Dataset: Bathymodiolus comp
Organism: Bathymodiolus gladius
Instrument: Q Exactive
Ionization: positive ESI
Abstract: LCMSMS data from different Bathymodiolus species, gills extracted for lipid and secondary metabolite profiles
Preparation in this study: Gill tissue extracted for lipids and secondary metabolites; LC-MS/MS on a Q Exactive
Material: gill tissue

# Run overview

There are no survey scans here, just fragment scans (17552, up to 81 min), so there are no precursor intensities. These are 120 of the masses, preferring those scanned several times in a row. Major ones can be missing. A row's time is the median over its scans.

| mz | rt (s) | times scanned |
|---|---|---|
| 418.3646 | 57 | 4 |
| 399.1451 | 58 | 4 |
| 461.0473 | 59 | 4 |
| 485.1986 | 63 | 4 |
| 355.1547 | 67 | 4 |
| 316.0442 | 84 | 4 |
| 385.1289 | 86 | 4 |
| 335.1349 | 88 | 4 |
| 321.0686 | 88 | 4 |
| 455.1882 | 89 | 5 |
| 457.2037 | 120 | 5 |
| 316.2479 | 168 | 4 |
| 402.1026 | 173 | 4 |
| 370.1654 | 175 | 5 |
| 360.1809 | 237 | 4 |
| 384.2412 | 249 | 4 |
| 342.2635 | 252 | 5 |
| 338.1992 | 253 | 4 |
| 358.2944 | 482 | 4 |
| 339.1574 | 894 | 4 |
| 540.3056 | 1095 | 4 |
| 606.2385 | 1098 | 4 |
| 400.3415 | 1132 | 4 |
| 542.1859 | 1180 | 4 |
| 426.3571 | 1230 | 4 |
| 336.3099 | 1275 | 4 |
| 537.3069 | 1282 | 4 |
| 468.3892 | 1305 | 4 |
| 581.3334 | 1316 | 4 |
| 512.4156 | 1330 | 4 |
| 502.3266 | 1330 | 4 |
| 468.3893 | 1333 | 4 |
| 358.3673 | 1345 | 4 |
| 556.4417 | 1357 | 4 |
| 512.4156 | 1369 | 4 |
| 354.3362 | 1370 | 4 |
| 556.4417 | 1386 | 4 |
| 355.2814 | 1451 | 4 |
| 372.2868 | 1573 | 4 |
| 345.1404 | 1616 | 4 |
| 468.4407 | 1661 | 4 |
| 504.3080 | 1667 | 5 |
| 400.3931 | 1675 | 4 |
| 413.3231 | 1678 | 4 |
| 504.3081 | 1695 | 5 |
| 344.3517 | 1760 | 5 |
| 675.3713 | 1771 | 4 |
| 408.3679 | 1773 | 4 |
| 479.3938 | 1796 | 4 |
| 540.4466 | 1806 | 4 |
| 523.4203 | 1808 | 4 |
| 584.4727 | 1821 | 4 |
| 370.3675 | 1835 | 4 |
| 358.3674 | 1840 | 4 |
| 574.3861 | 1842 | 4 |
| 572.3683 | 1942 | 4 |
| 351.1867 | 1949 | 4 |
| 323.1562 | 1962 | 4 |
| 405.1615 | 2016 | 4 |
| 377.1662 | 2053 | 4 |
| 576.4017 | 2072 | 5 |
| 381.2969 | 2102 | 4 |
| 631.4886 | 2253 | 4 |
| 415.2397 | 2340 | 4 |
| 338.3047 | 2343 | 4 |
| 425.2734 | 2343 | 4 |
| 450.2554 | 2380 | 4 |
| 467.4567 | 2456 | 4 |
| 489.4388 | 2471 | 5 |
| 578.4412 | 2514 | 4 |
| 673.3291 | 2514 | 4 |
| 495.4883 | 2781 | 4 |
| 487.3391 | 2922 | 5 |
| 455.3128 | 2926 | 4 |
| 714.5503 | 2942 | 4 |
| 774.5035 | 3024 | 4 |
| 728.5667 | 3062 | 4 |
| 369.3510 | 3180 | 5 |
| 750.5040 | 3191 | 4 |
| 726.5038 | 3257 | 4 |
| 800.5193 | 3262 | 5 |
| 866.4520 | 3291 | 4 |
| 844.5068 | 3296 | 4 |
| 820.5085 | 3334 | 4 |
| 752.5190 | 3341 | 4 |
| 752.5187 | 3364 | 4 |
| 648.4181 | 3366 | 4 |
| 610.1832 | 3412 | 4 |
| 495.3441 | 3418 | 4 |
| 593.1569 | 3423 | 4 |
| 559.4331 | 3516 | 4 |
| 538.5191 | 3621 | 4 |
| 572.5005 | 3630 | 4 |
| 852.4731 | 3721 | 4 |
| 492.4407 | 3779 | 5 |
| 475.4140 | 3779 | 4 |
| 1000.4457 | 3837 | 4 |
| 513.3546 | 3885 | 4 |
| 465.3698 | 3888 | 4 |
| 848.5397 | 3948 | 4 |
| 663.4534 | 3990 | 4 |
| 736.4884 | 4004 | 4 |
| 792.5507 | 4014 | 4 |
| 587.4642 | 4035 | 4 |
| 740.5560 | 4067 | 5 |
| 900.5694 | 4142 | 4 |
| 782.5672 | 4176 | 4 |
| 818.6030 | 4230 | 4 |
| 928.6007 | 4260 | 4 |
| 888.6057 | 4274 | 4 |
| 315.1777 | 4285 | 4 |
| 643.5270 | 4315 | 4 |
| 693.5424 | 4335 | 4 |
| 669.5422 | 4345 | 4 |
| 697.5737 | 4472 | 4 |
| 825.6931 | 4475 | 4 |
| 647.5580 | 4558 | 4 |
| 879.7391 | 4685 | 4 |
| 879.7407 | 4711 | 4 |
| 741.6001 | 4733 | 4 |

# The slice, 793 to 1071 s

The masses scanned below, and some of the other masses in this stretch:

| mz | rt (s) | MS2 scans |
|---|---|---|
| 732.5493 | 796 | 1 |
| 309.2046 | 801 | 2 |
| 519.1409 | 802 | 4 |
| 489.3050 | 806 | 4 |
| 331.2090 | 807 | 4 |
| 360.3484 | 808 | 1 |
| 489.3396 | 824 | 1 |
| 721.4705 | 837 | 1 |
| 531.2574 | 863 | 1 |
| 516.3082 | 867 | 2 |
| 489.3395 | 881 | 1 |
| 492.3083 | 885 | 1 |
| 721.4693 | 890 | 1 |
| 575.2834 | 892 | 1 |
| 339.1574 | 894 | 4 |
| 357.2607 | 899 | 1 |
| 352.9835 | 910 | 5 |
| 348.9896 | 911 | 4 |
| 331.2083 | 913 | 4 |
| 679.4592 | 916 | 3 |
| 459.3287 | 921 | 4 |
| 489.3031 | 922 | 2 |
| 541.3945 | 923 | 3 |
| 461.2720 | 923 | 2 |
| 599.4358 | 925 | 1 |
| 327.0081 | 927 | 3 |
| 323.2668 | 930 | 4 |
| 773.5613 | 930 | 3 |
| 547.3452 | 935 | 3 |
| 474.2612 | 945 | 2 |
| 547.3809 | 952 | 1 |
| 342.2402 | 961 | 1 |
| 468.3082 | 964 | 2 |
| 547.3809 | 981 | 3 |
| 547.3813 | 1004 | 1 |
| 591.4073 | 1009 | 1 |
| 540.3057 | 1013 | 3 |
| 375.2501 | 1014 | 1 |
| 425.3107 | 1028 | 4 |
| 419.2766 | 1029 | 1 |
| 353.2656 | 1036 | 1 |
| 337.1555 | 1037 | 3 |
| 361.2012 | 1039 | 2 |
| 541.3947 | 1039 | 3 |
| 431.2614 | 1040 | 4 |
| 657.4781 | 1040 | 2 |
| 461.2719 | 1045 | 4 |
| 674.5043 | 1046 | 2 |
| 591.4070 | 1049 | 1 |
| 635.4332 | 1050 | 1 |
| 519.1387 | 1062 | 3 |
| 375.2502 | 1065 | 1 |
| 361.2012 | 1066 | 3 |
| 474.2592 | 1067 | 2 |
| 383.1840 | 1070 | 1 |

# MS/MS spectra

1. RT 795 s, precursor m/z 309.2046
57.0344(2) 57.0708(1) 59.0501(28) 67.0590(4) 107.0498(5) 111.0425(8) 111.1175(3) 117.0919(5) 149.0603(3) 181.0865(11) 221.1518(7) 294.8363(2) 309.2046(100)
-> Tentatively 2,2,4-Trimethyl-1,3-pentadienol diisobutyrate, CC(C)C(=O)OCC(C)(C)C(OC(=O)C(C)C)C(C)C (C16H30O4, [M+Na]+).
Ranked candidates for C16H30O4 [M+Na]+:
2,2,4-Trimethyl-1,3-pentadienol diisobutyrate, CC(C)C(=O)OCC(C)(C)C(OC(=O)C(C)C)C(C)C, p=51%
something else, p=49%
Peak assignments:
m/z 57.0344 C3H5O+
m/z 59.0501 C3H7O+
m/z 107.0498 C7H7O+
m/z 111.0425 C4H8NaO2+ (loss of C12H22O2)
m/z 111.1175 C8H15+ (loss of C8H15NaO4)
m/z 117.0919 C6H13O2+ (loss of C10H17NaO2)
m/z 221.1518 C12H22NaO2+ (loss of C4H8O2)
m/z 309.2046 precursor

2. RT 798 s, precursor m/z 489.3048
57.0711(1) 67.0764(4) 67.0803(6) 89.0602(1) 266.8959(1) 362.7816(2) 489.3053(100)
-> Ion formula probably C23H46NaO9+. This ion alone may not settle the call.

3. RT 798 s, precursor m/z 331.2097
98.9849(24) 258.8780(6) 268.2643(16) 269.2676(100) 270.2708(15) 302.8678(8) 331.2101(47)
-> Ion formula probably C15H32NaO6+. This ion alone may not settle the call. Much of the strong signal is not assigned to this ion.

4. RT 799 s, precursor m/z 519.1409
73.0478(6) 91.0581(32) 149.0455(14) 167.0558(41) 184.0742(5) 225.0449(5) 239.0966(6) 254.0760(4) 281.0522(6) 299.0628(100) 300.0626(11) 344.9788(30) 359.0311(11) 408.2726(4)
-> Likely siloxane background ion.

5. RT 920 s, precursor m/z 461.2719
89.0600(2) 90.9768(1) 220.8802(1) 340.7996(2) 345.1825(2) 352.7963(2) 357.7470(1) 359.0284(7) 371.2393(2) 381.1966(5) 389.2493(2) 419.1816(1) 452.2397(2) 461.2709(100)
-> Likely siloxane background ion. A better scan would help confirm this.

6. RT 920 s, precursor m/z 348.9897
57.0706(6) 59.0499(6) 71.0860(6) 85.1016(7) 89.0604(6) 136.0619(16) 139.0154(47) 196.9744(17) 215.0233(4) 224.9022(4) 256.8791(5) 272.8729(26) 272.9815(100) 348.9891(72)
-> Composition C9H18Cl3NaO4P+; not identified further.

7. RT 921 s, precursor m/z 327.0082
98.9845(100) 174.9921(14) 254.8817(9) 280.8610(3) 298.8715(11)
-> Ion formula probably C9H19Cl3O4P+.
Ranked candidates for C9H18Cl3O4P [M+H]+:
Tris(1-chloro-2-propyl)phosphate, CC(CCl)OP(=O)(OC(C)CCl)OC(C)CCl, p=22%
something else, p=78%

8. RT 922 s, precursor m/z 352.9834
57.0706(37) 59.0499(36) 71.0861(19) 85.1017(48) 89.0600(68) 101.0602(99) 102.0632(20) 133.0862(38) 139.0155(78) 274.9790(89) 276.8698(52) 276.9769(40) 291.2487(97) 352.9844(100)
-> Fragments with one fitting formula: 133.0862 C6H13O3+, 101.0602 C5H9O2+, 89.0600 C4H9O2+, 85.1017 C6H13+, 71.0861 C5H11+, 59.0499 C3H7O+, 57.0706 C4H9+.

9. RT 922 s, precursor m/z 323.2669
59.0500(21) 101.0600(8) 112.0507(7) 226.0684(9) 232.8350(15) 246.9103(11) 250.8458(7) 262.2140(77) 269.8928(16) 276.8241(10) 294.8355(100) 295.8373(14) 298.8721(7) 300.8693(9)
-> Fragments with one fitting formula: 112.0507 C4H6N3O+, 101.0600 C5H9O2+.

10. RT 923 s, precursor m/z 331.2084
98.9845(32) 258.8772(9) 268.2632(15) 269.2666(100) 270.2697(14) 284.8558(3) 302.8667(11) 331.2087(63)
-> Composition C15H32NaO6+; not identified further. This ion alone may not settle the call. Much of the strong signal is not assigned to this ion.

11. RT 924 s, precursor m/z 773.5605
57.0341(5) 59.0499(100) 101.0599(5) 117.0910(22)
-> Likely CC(O)COC(C)COC(C)COC(C)COC(C)COC(C)COC(C)COC(C)COC(C)COC(C)COC(C)COC(C)COC(C)CO (C39H80O14, [M+H]+). Likely class: Organooxygen compounds.
Ranked candidates for C39H80O14 [M+H]+:
CC(O)COC(C)COC(C)COC(C)COC(C)COC(C)COC(C)COC(C)COC(C)COC(C)COC(C)COC(C)COC(C)CO, p=77%
something else, p=23%
Peak assignments:
m/z 57.0341 C3H5O+
m/z 59.0499 C3H7O+
m/z 101.0599 C5H9O2+
m/z 117.0910 C6H13O2+

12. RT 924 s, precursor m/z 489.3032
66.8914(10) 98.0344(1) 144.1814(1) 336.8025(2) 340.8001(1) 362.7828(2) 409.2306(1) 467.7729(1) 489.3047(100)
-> Composition C23H46NaO9+; not identified further. This ion alone may not settle the call.

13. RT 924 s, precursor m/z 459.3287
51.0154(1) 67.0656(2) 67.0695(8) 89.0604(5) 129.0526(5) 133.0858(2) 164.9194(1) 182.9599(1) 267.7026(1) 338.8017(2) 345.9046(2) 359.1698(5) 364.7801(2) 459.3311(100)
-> Ion formula probably C23H48NaO7+. A better scan would help confirm this.

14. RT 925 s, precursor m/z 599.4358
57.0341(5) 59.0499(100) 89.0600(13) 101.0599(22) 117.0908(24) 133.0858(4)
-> Tentatively CC(O)COC(C)COC(C)COC(C)COC(C)COCC(C)OCC(C)OCC(C)OCC(C)OCC(C)O or a related isomer (C30H62O11, [M+H]+).
Peak assignments:
m/z 57.0341 C3H5O+
m/z 59.0499 C3H7O+
m/z 89.0600 C4H9O2+
m/z 101.0599 C5H9O2+
m/z 117.0908 C6H13O2+
m/z 133.0858 C6H13O3+

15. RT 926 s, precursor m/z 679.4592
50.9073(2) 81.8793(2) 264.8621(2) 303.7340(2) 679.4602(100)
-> Composition C33H68NaO12+; not identified further. This ion alone may not settle the call.

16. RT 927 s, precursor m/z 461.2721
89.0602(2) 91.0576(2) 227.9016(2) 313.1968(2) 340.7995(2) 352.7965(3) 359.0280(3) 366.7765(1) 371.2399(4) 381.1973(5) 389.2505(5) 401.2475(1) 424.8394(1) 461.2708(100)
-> Likely siloxane background ion. A better scan would help confirm this.

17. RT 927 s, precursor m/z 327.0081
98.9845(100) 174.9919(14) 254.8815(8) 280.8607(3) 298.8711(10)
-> Ion formula probably C9H19Cl3O4P+.
Ranked candidates for C9H18Cl3O4P [M+H]+:
Tris(1-chloro-2-propyl)phosphate, CC(CCl)OP(=O)(OC(C)CCl)OC(C)CCl, p=22%
something else, p=78%

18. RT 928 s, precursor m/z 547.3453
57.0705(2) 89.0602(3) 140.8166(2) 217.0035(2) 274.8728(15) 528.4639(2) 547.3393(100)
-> Fragments with one fitting formula: 89.0602 C4H9O2+, 57.0705 C4H9+.

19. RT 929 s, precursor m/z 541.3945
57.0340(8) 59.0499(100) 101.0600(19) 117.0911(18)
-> Likely PPG (9), CC(O)COC(C)COC(C)COC(C)COC(C)COC(C)COC(C)COC(C)COC(C)CO (C27H56O10, [M+H]+).
Ranked candidates for C27H56O10 [M+H]+:
PPG (9), CC(O)COC(C)COC(C)COC(C)COC(C)COC(C)COC(C)COC(C)COC(C)CO, p=71%
something else, p=29%
Peak assignments:
m/z 57.0340 C3H5O+
m/z 59.0499 C3H7O+
m/z 101.0600 C5H9O2+
m/z 117.0911 C6H13O2+

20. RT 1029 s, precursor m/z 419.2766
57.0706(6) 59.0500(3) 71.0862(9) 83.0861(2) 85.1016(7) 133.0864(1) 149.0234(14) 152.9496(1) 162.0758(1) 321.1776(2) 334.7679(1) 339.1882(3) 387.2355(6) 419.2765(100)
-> Fragments with one fitting formula: 149.0234 C8H5O3+, 133.0864 C6H13O3+, 85.1016 C6H13+, 83.0861 C6H11+, 71.0862 C5H11+, 57.0706 C4H9+. Ranked ion formulas (unconfirmed): C23H40NaO5+, score 0.15.

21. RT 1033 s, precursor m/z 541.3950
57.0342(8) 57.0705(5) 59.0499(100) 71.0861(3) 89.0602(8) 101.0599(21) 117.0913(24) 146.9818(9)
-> Tentatively PPG (9), CC(O)COC(C)COC(C)COC(C)COC(C)COC(C)COC(C)COC(C)COC(C)CO (C27H56O10, [M+H]+).
Ranked candidates for C27H56O10 [M+H]+:
PPG (9), CC(O)COC(C)COC(C)COC(C)COC(C)COC(C)COC(C)COC(C)COC(C)CO, p=70%
something else, p=30%
Peak assignments:
m/z 57.0342 C3H5O+
m/z 57.0705 C4H9+
m/z 59.0499 C3H7O+
m/z 89.0602 C4H9O2+
m/z 101.0599 C5H9O2+
m/z 117.0913 C6H13O2+

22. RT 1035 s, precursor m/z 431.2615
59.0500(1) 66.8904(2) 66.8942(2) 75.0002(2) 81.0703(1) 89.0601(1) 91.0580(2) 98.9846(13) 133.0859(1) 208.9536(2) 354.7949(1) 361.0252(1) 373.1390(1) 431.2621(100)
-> Ion formula probably C20H40NaO8+. This ion alone may not settle the call.
Peak assignments:
m/z 59.0500 C3H7O+
m/z 81.0703 C6H9+
m/z 89.0601 C4H9O2+
m/z 133.0859 C6H13O3+
m/z 431.2621 precursor

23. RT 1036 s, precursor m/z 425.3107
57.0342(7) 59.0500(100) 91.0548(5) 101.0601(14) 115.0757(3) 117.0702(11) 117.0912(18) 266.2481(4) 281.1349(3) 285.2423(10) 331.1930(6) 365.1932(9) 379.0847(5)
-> Tentatively PPG (7), CC(O)COC(C)COC(C)COC(C)COC(C)COC(C)COC(C)CO (C21H44O8, [M+H]+).
Ranked candidates for C21H44O8 [M+H]+:
PPG (7), CC(O)COC(C)COC(C)COC(C)COC(C)COC(C)COC(C)CO, p=70%
something else, p=30%
Peak assignments:
m/z 57.0342 C3H5O+
m/z 59.0500 C3H7O+
m/z 91.0548 C7H7+
m/z 101.0601 C5H9O2+
m/z 117.0702 C9H9+
m/z 117.0912 C6H13O2+

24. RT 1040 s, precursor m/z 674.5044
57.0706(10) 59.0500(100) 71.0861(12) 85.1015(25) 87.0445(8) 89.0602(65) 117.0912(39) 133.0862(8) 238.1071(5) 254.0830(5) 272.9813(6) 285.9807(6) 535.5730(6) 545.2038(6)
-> Ion C33H72NO12+, likely [M+NH4]+ of C33H68O12; structure open.
Peak assignments:
m/z 57.0706 C4H9+
m/z 59.0500 C3H7O+
m/z 71.0861 C5H11+
m/z 85.1015 C6H13+
m/z 87.0445 C4H7O2+
m/z 89.0602 C4H9O2+
m/z 117.0912 C6H13O2+
m/z 133.0862 C6H13O3+
m/z 238.1071 C12H16NO4+

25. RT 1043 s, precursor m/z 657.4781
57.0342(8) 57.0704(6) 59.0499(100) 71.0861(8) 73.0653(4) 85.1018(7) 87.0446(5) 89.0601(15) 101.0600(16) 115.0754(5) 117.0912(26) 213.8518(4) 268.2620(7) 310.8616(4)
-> Tentatively PPG (11), CC(O)COC(C)COC(C)COC(C)COC(C)COC(C)COC(C)COC(C)COC(C)COC(C)COC(C)CO (C33H68O12, [M+H]+). Likely class: Organooxygen compounds.
Ranked candidates for C33H68O12 [M+H]+:
PPG (11), CC(O)COC(C)COC(C)COC(C)COC(C)COC(C)COC(C)COC(C)COC(C)COC(C)COC(C)CO, p=68%
something else, p=32%
Peak assignments:
m/z 57.0342 C3H5O+
m/z 57.0704 C4H9+
m/z 59.0499 C3H7O+
m/z 71.0861 C5H11+
m/z 85.1018 C6H13+
m/z 87.0446 C4H7O2+
m/z 89.0601 C4H9O2+
m/z 101.0600 C5H9O2+
m/z 115.0754 C6H11O2+
m/z 117.0912 C6H13O2+

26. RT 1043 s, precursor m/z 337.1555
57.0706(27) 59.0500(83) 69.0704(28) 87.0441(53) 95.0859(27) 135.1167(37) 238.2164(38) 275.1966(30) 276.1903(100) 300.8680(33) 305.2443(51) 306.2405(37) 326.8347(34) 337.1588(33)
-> Fragments with one fitting formula: 135.1167 C10H15+, 95.0859 C7H11+, 87.0441 C4H7O2+, 69.0704 C5H9+, 57.0706 C4H9+.

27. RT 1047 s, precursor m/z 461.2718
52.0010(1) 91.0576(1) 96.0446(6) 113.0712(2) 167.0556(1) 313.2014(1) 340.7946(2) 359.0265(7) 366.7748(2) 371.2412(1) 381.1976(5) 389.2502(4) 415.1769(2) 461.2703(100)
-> Likely siloxane background ion. A better scan would help confirm this.

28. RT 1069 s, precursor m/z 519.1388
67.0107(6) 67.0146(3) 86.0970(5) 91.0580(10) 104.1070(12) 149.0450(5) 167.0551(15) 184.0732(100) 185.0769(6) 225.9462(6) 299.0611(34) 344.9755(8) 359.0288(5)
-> Likely metal adduct ion.

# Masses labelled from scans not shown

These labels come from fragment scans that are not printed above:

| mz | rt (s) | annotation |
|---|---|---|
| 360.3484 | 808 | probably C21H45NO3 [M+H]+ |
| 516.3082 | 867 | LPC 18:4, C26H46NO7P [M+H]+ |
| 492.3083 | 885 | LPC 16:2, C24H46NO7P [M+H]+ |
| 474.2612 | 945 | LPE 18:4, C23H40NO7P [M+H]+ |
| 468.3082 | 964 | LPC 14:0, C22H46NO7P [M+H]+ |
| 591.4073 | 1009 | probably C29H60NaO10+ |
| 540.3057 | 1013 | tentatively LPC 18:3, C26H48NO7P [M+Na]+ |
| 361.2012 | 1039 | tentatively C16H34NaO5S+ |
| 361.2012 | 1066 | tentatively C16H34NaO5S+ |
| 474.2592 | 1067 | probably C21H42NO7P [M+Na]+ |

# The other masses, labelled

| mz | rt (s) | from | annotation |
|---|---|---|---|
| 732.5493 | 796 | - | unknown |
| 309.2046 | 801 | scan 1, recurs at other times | tentatively 2,2,4-Trimethyl-1,3-pentadienol diisobutyrate, C16H30O4 [M+Na]+, usually a lab contaminant (perhaps background, or a peak's tail) |
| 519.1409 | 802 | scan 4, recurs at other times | probably a siloxane background ion (perhaps background, or a peak's tail) |
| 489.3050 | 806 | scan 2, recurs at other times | tentatively C23H46NaO9+ (perhaps background, or a peak's tail) |
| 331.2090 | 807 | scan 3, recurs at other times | tentatively C15H32NaO6+ (the spectrum may be mixed) (perhaps background, or a peak's tail) |
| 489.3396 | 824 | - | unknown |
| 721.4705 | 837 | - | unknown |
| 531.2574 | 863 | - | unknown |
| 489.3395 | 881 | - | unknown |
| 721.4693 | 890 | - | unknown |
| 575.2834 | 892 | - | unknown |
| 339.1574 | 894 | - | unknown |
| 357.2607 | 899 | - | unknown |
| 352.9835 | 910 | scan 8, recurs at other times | unknown (perhaps background, or a peak's tail) |
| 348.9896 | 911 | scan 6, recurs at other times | probably C9H18Cl3NaO4P+ (perhaps background, or a peak's tail) |
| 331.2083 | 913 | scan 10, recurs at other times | probably C15H32NaO6+ (the spectrum may be mixed) (perhaps background, or a peak's tail) |
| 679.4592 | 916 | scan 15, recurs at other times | probably C33H68NaO12+ (perhaps background, or a peak's tail) |
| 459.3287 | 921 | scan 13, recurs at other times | tentatively C23H48NaO7+ (perhaps background, or a peak's tail) |
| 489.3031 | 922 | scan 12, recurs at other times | probably C23H46NaO9+ (perhaps background, or a peak's tail) |
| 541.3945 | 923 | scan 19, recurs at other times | likely PPG (9), C27H56O10 [M+H]+, usually a lab contaminant (perhaps background, or a peak's tail) |
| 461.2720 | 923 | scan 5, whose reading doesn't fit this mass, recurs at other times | unknown (perhaps background, or a peak's tail) |
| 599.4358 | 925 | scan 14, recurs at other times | tentatively CC(O)COC(C)COC(C)COC(C)COC(C)COCC(C)OCC(C)OCC(C)OCC(C)OCC(C)O or an isomer, C30H62O11 [M+H]+, usually a lab contaminant (perhaps background, or a peak's tail) |
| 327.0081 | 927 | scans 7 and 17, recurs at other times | tentatively C9H19Cl3O4P+ (perhaps background, or a peak's tail) |
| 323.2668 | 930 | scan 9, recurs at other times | unknown (perhaps background, or a peak's tail) |
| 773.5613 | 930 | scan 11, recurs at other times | likely CC(O)COC(C)COC(C)COC(C)COC(C)COC(C)COC(C)COC(C)COC(C)COC(C)COC(C)COC(C)COC(C)CO, C39H80O14 [M+H]+, usually a lab contaminant (perhaps background, or a peak's tail) |
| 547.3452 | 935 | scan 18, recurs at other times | unknown (perhaps background, or a peak's tail) |
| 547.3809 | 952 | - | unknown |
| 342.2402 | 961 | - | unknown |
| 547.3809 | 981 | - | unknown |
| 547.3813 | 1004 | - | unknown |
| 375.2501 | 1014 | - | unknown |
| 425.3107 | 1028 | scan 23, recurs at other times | tentatively PPG (7), C21H44O8 [M+H]+, usually a lab contaminant (perhaps background, or a peak's tail) |
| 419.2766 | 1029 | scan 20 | unknown |
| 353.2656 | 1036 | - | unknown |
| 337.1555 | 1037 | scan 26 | unknown |
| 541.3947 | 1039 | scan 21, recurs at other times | tentatively PPG (9), C27H56O10 [M+H]+, usually a lab contaminant (perhaps background, or a peak's tail) |
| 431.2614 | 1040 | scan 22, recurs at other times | tentatively C20H40NaO8+ (perhaps background, or a peak's tail) |
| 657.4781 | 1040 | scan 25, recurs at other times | tentatively PPG (11), C33H68O12 [M+H]+, usually a lab contaminant (perhaps background, or a peak's tail) |
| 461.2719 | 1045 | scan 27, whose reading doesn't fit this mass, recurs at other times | unknown (perhaps background, or a peak's tail) |
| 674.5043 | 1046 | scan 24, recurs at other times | probably C33H68O12 [M+NH4]+ (perhaps background, or a peak's tail) |
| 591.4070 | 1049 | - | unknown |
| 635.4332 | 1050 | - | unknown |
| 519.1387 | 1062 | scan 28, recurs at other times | probably a metal adduct ion (perhaps background, or a peak's tail) |
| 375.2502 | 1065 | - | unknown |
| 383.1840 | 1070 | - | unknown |